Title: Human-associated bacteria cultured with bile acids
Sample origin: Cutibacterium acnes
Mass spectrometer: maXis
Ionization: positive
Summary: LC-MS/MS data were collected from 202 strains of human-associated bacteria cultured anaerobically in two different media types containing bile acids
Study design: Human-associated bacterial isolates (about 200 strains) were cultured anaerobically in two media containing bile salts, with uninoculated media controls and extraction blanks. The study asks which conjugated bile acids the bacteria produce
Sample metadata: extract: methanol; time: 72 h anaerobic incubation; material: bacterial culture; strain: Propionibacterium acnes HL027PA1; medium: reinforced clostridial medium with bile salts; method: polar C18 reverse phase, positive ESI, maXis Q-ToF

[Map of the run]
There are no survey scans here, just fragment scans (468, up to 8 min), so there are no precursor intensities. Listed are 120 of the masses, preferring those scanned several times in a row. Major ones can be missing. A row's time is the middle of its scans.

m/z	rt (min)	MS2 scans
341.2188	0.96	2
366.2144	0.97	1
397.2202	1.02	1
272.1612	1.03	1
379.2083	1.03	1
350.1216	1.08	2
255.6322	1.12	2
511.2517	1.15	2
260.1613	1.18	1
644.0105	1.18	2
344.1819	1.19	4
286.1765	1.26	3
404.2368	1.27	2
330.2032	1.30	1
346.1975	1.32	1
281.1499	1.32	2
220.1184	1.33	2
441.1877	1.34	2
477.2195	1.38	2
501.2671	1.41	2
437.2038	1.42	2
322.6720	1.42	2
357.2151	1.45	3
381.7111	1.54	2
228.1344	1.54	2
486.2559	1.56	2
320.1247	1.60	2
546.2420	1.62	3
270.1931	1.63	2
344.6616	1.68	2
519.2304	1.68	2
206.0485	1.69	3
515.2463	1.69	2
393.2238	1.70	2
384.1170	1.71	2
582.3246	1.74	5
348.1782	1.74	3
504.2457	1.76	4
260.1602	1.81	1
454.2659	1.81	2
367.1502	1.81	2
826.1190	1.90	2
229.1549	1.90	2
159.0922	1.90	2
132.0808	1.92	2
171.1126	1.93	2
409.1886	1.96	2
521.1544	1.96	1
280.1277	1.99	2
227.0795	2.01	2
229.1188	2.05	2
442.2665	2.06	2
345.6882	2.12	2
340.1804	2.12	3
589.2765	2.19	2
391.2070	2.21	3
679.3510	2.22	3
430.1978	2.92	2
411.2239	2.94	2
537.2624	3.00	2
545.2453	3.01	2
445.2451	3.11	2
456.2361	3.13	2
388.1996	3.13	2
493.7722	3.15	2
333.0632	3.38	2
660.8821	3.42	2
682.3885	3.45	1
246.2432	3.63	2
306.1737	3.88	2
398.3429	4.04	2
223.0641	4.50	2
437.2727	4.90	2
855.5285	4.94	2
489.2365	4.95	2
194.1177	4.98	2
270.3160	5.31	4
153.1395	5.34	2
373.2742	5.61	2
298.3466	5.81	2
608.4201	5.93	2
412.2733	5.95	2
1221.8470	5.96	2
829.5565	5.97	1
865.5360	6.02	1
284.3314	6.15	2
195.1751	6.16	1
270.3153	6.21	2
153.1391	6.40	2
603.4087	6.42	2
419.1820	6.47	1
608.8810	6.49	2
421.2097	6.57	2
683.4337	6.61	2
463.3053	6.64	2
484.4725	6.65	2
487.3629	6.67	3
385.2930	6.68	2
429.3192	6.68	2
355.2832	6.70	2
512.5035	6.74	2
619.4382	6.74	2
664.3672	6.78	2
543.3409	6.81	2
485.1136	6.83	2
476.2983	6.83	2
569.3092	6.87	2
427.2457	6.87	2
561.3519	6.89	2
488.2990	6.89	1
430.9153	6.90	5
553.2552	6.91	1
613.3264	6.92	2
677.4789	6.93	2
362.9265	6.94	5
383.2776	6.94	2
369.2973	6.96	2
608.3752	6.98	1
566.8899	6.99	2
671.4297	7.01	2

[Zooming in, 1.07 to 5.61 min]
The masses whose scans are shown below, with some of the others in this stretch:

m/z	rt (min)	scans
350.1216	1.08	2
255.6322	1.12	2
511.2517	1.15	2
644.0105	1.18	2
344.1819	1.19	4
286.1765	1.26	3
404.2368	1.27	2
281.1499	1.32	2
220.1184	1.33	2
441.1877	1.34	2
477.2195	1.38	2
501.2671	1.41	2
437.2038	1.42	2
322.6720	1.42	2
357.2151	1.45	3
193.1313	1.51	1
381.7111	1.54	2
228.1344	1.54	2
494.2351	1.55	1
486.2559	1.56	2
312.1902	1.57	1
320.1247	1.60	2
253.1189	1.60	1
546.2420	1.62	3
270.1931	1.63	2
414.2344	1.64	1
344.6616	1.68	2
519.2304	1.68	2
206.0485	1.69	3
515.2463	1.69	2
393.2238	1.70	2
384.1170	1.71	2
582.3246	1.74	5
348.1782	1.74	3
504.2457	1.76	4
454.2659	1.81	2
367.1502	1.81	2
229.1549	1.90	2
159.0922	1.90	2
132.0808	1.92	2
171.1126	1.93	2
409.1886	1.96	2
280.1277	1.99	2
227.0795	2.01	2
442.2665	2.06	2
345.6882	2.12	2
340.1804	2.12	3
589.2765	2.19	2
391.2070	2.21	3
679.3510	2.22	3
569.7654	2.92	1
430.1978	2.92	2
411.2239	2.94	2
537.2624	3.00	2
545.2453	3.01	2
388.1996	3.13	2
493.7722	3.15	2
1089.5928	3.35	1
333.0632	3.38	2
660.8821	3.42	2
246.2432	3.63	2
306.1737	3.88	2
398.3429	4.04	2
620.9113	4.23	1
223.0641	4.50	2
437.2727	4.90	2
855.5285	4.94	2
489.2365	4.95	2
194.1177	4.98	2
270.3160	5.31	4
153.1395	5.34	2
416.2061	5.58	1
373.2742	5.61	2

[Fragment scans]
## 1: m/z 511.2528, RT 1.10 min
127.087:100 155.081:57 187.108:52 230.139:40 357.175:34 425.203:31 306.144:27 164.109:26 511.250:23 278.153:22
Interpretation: [M+H]+ of C22H34N6O8; a weak lead is CC(NC(=O)C1CCCN1C(=O)CNC(=O)C1CC(O)CN1C(=O)C1CCCN1C(=O)CN)C(=O)O or something close to it. Confidence 0.67.
Fragment ions:
  127.087 C6H11N2O+
  155.081 C7H11N2O2+
  187.108 C8H15N2O3+
  306.144 C15H20N3O4+
  425.203 C19H29N4O7+ (C3H6N2O lost)
  511.250 precursor

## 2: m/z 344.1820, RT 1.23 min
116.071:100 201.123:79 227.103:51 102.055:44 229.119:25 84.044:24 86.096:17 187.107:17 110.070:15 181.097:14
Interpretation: [M+H]+ of C15H25N3O6; a weak lead is Val-Glu-Pro, CC(C)C(N)C(=O)NC(CCC(=O)O)C(=O)N1CCCC1C(=O)O or something close to it. Confidence 0.61. Likely class: Carboxylic acids and derivatives.
Fragment ions:
  84.044 C4H6NO+
  86.096 C5H12N+
  102.055 C4H8NO2+
  116.071 C5H10NO2+
  181.097 C9H13N2O2+ (C6H13NO4 lost)
  187.107 C8H15N2O3+ (C7H11NO3 lost)
  201.123 C9H17N2O3+ (C6H9NO3 lost)
  227.103 C10H15N2O4+ (C5H11NO2 lost)
  229.119 C10H17N2O4+ (C5H9NO2 lost)

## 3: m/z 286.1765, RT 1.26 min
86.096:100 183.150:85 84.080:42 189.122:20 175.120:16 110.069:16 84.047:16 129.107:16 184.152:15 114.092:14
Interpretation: C13H24N3O4+; most likely C13H23N3O4 as [M+H]+. No structure assigned. A better scan would help confirm this. Confidence 0.73.
Ranked candidates for C13H23N3O4 [M+H]+:
  0.18 CC(C)CC(N)C(=O)NCC(=O)N1CCCC1C(=O)O
  0.10 Ile-Gly-Pro, CCC(C)C(N)C(=O)NCC(=O)N1CCCC1C(=O)O
  0.07 Gly-Leu-Pro, CC(C)CC(NC(=O)CN)C(=O)N1CCCC1C(=O)O
  0.04 Gly-Ile-Pro, CCC(C)C(NC(=O)CN)C(=O)N1CCCC1C(=O)O
  0.03 Val-Ala-Pro, CC(NC(=O)C(N)C(C)C)C(=O)N1CCCC1C(=O)O
  0.58 other
Fragment ions:
  86.096 C5H12N+
  114.092 C6H12NO+ (C7H12N2O3 lost)
  183.150 C10H19N2O+ (C3H5NO3 lost)
  189.122 C8H17N2O3+ (C5H7NO lost)

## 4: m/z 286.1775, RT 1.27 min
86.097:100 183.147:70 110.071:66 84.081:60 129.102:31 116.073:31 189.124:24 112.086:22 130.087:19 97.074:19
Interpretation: C13H24N3O4+; most likely C13H23N3O4 as [M+H]+. No structure assigned. A better scan would help confirm this. Confidence 0.77.
Fragment ions:
  84.081 C5H10N+
  86.097 C5H12N+
  110.071 C5H8N3+ (C8H16O4 lost)
  129.102 C6H13N2O+ (C7H11NO3 lost)
  130.087 C6H12NO2+ (C7H12N2O2 lost)
  189.124 C8H17N2O3+ (C5H7NO lost)

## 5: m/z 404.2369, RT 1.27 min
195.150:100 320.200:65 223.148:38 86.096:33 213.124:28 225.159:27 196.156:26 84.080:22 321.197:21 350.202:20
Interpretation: Tentative composition C18H34N3O7+. A better scan would help confirm this. Confidence 0.73.
Fragment ions:
  84.080 C5H10N+
  86.096 C5H12N+
  195.150 C11H19N2O+
  213.124 C10H17N2O3+ (C8H17NO4 lost)
  223.148 C17H19+
  225.159 C12H21N2O2+ (C6H13NO5 lost)

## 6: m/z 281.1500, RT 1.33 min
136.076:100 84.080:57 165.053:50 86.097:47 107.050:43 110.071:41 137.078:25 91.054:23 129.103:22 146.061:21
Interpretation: Tentative composition C14H21N2O4+. Confidence 0.55.
Fragment ions:
  84.080 C5H10N+ (C9H11NO4 lost)
  86.097 C5H12N+ (C9H9NO4 lost)
  91.054 C7H7+ (C7H14N2O4 lost)
  107.050 C7H7O+ (C7H14N2O3 lost)
  129.103 C6H13N2O+ (C8H8O3 lost)
  136.076 C8H10NO+ (C6H11NO3 lost)
  146.061 C9H8NO+ (C5H13NO3 lost)

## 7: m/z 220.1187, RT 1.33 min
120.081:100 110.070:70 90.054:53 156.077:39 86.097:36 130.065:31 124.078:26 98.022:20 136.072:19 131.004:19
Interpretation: Tentatively pantothenic acid, CC(C)(CO)C(O)C(=O)NCCC(=O)O (C9H17NO5, [M+H]+). Confidence 0.58.
Ranked candidates for C9H17NO5 [M+H]+:
  0.58 pantothenic acid, CC(C)(CO)C(O)C(=O)NCCC(=O)O
  0.42 other
Fragment ions:
  86.097 C5H12N+ (C4H6O5 lost)
  90.054 C3H8NO2+ (C6H10O3 lost)
  120.081 C8H10N+
  130.065 C9H8N+

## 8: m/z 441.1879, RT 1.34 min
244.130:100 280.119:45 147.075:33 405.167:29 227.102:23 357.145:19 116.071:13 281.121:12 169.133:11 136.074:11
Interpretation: C20H29N2O9+; most likely C20H28N2O9 as [M+H]+. No structure assigned. A better scan would help confirm this. Confidence 0.86.
Ranked candidates for C20H28N2O9 [M+H]+:
  0.06 O=C(CNC(Cc1ccc(O)cc1)C(=O)N1CCCC1C(=O)O)C(O)C(O)C(O)CO (in silico)
  0.05 O=C(O)C1CCCN1C(=O)C(Cc1ccc(O)cc1)NCC1(O)OC(CO)C(O)C1O (in silico)
  0.89 other
Fragment ions:
  116.071 C5H10NO2+
  169.133 C9H17N2O+
  227.102 C10H15N2O4+
  280.119 C14H18NO5+ (C6H11NO4 lost)
  357.145 C19H21N2O5+
  405.167 C20H25N2O7+ (2 H2O lost)

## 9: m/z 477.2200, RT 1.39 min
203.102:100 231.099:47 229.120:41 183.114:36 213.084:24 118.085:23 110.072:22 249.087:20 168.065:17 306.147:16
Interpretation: C19H33N4O10+; most likely C19H32N4O10 as [M+H]+. No structure assigned. A better scan would help confirm this. Confidence 0.89.
Fragment ions:
  110.072 C5H8N3+
  168.065 C8H10NO3+
  203.102 C8H15N2O4+
  213.084 C4H13N4O6+
  229.120 C13H15N3O+•
  231.099 C12H13N3O2+•
  249.087 C12H13N2O4+
  306.147 C17H22O5+•

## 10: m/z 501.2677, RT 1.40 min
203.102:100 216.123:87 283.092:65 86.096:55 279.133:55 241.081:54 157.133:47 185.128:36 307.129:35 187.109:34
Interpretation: C21H37N6O8+; most likely C21H36N6O8 as [M+H]+. No structure assigned. A better scan would help confirm this. Confidence 0.87.
Fragment ions:
  86.096 C5H12N+
  157.133 C8H17N2O+
  185.128 C9H17N2O2+
  187.109 C8H15N2O3+
  203.102 C8H15N2O4+
  216.123 C10H18NO4+
  241.081 C10H13N2O5+
  283.092 C12H15N2O6+
  307.129 C15H19N2O5+ (C6H18N4O3 lost)

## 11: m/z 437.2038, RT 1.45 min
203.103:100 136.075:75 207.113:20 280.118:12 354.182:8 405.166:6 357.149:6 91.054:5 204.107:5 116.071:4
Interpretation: C20H29N4O7+; most likely C20H28N4O7 as [M+H]+. No structure assigned. Confidence 0.89.
Ranked candidates for C20H28N4O7 [M+H]+:
  0.21 CC(N)C(=O)NC(Cc1ccc(O)cc1)C(=O)N1CCCC1C(=O)NC(CO)C(=O)O (in silico)
  0.79 other
Fragment ions:
  91.054 C7H7+
  116.071 C5H10NO2+
  136.075 C8H10NO+
  203.103 C8H15N2O4+
  207.113 C11H15N2O2+
  280.118 C14H18NO5+ (C6H11N3O2 lost)

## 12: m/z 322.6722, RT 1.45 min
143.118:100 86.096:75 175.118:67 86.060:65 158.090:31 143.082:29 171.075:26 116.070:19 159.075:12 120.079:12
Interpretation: Small ions: 116.070 C5H10NO2+, 86.096 C5H12N+, 86.060 C4H8NO+. No confident formula. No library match.

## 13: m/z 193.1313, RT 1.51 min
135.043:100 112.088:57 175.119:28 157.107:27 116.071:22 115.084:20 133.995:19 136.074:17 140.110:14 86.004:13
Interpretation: Neutral losses: C6H6 to 115.084. Small ions: 116.071 C5H10NO2+. No confident formula. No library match.

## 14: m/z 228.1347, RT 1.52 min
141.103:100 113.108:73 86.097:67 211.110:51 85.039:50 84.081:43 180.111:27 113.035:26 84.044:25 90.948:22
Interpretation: Tentative composition C10H18N3O3+. Confidence 0.80.
Ranked candidates for C10H17N3O3 [M+H]+:
  0.15 CC(C)CC1NC(=O)C(CC(N)=O)NC1=O
  0.12 Cordycedipeptide A, CCC(C)C1NC(=O)C(CC(N)=O)NC1=O
  0.73 other
Fragment ions:
  84.044 C4H6NO+ (C6H12N2O2 lost)
  84.081 C5H10N+ (C5H8N2O3 lost)
  85.039 C3H5N2O+ (C7H13NO2 lost)
  86.097 C5H12N+ (C5H6N2O3 lost)
  113.035 C4H5N2O2+ (C6H13NO lost)
  113.108 C6H13N2+ (C4H5NO3 lost)
  141.103 C7H13N2O+ (C3H5NO2 lost)

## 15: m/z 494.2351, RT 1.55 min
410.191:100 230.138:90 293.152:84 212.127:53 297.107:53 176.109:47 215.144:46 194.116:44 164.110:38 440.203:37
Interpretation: C20H36N3O11+; most likely C20H35N3O11 as [M+H]+. No structure assigned. A better scan would help confirm this. Confidence 0.71.
Fragment ions:
  212.127 C11H18NO3+
  215.144 C15H19O+
  230.138 C11H20NO4+
  410.191 C19H28N3O7+
  440.203 C20H30N3O8+ (3 H2O lost)

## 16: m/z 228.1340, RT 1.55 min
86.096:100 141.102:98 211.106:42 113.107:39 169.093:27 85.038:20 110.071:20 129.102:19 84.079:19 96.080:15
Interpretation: Tentative composition C10H18N3O3+. Confidence 0.70. Likely class: Carboxylic acids and derivatives.
Ranked candidates for C10H17N3O3 [M+H]+:
  0.38 CC(C)CC1NC(=O)C(CC(N)=O)NC1=O
  0.19 Cordycedipeptide A, CCC(C)C1NC(=O)C(CC(N)=O)NC1=O
  0.43 other
Fragment ions:
  86.096 C5H12N+ (C5H6N2O3 lost)
  96.080 C6H10N+ (C4H8N2O3 lost)
  110.071 C5H8N3+ (C5H10O3 lost)
  113.107 C6H13N2+ (C4H5NO3 lost)
  129.102 C6H13N2O+ (C4H5NO2 lost)
  141.102 C7H13N2O+ (C3H5NO2 lost)

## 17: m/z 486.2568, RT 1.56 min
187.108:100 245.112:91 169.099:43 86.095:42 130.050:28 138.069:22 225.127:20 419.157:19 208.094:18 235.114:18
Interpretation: Tentative composition C21H36N5O8+. A better scan would help confirm this. Confidence 0.66.
Fragment ions:
  130.050 C5H8NO3+
  187.108 C8H15N2O3+
  225.127 C16H17O+
  245.112 C10H17N2O5+

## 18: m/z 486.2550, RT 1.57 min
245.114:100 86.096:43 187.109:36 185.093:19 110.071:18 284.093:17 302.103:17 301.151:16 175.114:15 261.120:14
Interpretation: Tentative composition C21H36N5O8+. A better scan would help confirm this. Confidence 0.69.
Fragment ions:
  86.096 C5H12N+
  110.071 C5H8N3+
  185.093 C8H13N2O3+
  245.114 C10H17N2O5+
  261.120 C9H17N4O5+
  301.151 C12H21N4O5+ (C9H15NO3 lost)

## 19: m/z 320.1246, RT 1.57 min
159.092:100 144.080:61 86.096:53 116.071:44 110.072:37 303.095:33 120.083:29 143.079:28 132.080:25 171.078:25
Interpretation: C15H18N3O5+; most likely C15H17N3O5 as [M+H]+. No structure assigned. Confidence 0.83. Likely class: Carboxylic acids and derivatives.
Ranked candidates for C15H17N3O5 [M+H]+:
  0.38 Tryptophyl-Aspartate, NC(Cc1c[nH]c2ccccc12)C(=O)NC(CC(=O)O)C(=O)O
  0.06 aspartyltryptophan, NC(CC(=O)O)C(=O)NC(Cc1c[nH]c2ccccc12)C(=O)O
  0.05 CC(NC(=O)C(N)Cc1c[nH]c2ccccc12)(C(=O)O)C(=O)O (in silico)
  0.51 other
Fragment ions:
  86.096 C5H12N+
  110.072 C5H8N3+
  116.071 C5H10NO2+
  132.080 C9H10N+ (C6H8N2O5 lost)
  144.080 C10H10N+ (C5H8N2O5 lost)
  159.092 C10H11N2+ (C5H7NO5 lost)
  171.078 C10H9N3+•

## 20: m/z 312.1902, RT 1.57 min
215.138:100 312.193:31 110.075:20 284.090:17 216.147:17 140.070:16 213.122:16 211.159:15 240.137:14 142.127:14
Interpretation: Tentative composition C15H26N3O4+. A better scan would help confirm this. Confidence 0.65.
Fragment ions:
  140.070 C7H10NO2+ (C8H16N2O2 lost)
  215.138 C10H19N2O3+ (C5H7NO lost)
  240.137 C13H20O4+•
  312.193 precursor

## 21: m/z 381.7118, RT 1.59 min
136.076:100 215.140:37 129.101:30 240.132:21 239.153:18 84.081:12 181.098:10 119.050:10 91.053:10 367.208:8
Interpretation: Small ions: 84.081 C5H10N+. No confident formula. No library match.

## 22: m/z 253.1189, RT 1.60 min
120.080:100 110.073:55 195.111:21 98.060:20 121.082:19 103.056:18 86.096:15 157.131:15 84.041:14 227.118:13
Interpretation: C12H17N2O4+; most likely C12H16N2O4 as [M+H]+. No structure assigned. Confidence 0.75.
Ranked candidates for C12H16N2O4 [M+H]+:
  0.14 H-Phe-Ser-OH, NC(Cc1ccccc1)C(=O)NC(CO)C(=O)O
  0.10 Ser-phe, NC(CO)C(=O)NC(Cc1ccccc1)C(=O)O
  0.76 other
Fragment ions:
  86.096 C5H12N+ (C7H5NO4 lost)
  98.060 C5H8NO+ (C7H9NO3 lost)
  120.080 C8H10N+ (C4H7NO4 lost)

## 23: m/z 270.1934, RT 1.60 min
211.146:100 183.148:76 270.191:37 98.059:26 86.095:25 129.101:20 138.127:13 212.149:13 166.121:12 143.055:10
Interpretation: Tentative composition C12H24N5O2+. A better scan would help confirm this.

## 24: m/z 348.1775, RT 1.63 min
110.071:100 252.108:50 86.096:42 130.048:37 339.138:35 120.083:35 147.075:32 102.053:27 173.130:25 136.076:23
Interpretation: Tentative composition C14H26N3O7+. A better scan would help confirm this.

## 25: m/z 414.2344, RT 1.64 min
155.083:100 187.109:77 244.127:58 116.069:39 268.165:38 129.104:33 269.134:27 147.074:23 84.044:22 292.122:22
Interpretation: Tentative composition C18H32N5O6+. A better scan would help confirm this.

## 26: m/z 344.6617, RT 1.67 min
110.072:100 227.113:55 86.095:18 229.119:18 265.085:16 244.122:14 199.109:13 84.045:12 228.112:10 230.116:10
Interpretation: Small ions: 84.045 C4H6NO+. No confident formula. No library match.

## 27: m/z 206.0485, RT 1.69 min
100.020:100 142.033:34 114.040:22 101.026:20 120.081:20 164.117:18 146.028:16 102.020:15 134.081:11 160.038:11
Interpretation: Tentative composition C7H12NO4S+.

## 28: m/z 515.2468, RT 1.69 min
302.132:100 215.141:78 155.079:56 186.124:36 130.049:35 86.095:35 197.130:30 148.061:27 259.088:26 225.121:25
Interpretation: C21H35N6O9+; most likely C21H34N6O9 as [M+H]+. No structure assigned. A better scan would help confirm this. Confidence 0.81.
Ranked candidates for C21H34N6O9 [M+H]+:
  0.15 CC(C)C(NC(=O)C(N)CC(N)=O)C(=O)N1CCCC1C(=O)NCC(=O)NC(CCC(=O)O)C(=O)O (in silico)
  0.85 other
Fragment ions:
  130.049 C5H8NO3+
  155.079 C5H9N5O+•
  186.124 C8H16N3O2+
  197.130 C10H17N2O2+
  215.141 C13H17N3+•

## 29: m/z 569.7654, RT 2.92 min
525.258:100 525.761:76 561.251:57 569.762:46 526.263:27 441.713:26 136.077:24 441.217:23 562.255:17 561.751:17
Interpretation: No confident formula. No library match.

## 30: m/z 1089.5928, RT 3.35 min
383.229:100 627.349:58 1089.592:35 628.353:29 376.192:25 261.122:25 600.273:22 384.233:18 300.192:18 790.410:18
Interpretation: C55H81N10O13+; most likely C55H80N10O13 as [M+H]+. No structure assigned. Confidence 0.81.
Fragment ions:
  261.122 C14H17N2O3+
  1089.592 precursor

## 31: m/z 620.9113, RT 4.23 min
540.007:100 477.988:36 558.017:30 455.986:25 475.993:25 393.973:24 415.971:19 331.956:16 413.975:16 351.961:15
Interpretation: Likely inorganic or metal-containing ion. Confidence 0.80.

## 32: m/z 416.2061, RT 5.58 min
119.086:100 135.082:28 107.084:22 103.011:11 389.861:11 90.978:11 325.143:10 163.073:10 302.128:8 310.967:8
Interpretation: Tentative composition C23H30NO6+. Confidence 0.80.
Fragment ions:
  119.086 C9H11+
  325.143 C20H21O4+ (C3H9NO2 lost)

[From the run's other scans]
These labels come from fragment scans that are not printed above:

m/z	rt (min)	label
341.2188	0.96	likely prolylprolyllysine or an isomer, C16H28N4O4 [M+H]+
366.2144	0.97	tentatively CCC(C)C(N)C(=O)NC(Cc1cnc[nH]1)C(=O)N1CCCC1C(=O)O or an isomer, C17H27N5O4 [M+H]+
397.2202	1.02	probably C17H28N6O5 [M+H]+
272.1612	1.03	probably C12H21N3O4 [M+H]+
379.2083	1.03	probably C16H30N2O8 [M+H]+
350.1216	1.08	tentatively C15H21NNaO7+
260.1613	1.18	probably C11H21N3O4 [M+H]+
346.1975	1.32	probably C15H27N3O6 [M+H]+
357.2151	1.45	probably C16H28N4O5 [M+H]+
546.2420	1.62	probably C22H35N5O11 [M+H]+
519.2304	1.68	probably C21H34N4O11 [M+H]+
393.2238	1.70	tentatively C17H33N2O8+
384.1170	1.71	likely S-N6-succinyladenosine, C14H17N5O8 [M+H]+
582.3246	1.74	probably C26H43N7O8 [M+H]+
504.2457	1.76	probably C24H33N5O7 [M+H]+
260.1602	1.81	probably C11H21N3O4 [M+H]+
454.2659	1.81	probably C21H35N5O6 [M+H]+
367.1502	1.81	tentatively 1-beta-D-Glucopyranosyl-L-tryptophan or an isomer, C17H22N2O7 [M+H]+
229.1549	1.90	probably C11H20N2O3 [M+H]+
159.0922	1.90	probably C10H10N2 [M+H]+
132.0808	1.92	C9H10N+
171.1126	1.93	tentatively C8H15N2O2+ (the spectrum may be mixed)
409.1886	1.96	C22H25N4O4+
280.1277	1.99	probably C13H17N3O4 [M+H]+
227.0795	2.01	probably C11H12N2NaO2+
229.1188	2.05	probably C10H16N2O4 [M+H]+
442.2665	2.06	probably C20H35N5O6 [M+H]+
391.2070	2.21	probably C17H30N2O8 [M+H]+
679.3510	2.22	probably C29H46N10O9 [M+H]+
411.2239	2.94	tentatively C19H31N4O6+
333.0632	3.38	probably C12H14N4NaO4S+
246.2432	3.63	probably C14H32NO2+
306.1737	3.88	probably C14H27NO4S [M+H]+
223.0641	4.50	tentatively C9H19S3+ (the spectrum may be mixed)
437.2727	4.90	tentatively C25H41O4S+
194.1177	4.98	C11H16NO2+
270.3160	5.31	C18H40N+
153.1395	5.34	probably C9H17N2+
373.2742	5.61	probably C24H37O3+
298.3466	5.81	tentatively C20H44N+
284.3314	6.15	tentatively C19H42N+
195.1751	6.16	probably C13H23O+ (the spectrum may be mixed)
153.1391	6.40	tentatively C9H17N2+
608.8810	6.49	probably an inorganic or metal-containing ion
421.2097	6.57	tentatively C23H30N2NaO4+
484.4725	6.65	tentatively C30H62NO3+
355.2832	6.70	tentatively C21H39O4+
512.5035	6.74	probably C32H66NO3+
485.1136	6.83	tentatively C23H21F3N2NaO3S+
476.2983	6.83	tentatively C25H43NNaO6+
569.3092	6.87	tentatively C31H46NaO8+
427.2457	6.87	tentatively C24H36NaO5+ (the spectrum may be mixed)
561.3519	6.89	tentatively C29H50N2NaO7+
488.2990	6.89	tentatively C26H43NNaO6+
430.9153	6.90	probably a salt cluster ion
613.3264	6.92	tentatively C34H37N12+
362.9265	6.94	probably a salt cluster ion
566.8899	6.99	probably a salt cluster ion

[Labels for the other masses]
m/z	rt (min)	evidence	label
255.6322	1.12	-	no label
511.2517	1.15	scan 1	tentatively CC(NC(=O)C1CCCN1C(=O)CNC(=O)C1CC(O)CN1C(=O)C1CCCN1C(=O)CN)C(=O)O or an isomer, C22H34N6O8 [M+H]+
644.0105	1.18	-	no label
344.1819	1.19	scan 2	tentatively Val-Glu-Pro or an isomer, C15H25N3O6 [M+H]+
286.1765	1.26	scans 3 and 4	probably C13H23N3O4 [M+H]+
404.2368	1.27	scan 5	tentatively C18H34N3O7+
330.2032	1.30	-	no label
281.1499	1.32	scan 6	tentatively C14H21N2O4+
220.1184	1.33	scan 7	tentatively pantothenic acid, C9H17NO5 [M+H]+
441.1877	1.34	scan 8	probably C20H28N2O9 [M+H]+
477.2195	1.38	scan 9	probably C19H32N4O10 [M+H]+
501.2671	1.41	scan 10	probably C21H36N6O8 [M+H]+
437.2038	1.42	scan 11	probably C20H28N4O7 [M+H]+
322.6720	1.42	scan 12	no label
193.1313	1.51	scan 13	no label
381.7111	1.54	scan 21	no label
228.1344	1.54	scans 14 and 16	tentatively C10H18N3O3+
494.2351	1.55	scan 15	probably C20H35N3O11 [M+H]+
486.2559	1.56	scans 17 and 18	tentatively C21H36N5O8+
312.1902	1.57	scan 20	tentatively C15H26N3O4+
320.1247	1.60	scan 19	probably C15H17N3O5 [M+H]+
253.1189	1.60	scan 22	probably C12H16N2O4 [M+H]+
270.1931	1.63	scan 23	tentatively C12H24N5O2+
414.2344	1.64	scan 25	tentatively C18H32N5O6+
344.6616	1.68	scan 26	no label
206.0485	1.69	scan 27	tentatively C7H12NO4S+
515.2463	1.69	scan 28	probably C21H34N6O9 [M+H]+
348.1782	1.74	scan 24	tentatively C14H26N3O7+
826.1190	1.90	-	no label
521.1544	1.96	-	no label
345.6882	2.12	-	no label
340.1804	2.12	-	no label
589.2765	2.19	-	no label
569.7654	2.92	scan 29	no label
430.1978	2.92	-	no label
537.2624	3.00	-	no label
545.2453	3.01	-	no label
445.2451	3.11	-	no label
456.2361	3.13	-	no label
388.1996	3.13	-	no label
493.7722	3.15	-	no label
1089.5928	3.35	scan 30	probably C55H80N10O13 [M+H]+
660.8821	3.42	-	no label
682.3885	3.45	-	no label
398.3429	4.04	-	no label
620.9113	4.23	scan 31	probably an inorganic or metal-containing ion
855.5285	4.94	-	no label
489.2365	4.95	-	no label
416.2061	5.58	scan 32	tentatively C23H30NO6+
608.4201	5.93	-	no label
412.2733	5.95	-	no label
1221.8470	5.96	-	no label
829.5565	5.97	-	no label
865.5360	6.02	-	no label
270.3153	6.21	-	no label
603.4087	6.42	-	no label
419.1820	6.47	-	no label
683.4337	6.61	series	likely a PEG-type polymer or detergent, one of a series 44.026 Da apart in neutral mass
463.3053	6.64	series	likely a PEG-type polymer or detergent, one of a series 44.026 Da apart in neutral mass
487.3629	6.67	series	likely a PEG-type polymer or detergent, one of a series 44.026 Da apart in neutral mass
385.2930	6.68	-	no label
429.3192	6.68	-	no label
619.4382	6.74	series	likely a PEG-type polymer or detergent, one of a series 44.026 Da apart in neutral mass
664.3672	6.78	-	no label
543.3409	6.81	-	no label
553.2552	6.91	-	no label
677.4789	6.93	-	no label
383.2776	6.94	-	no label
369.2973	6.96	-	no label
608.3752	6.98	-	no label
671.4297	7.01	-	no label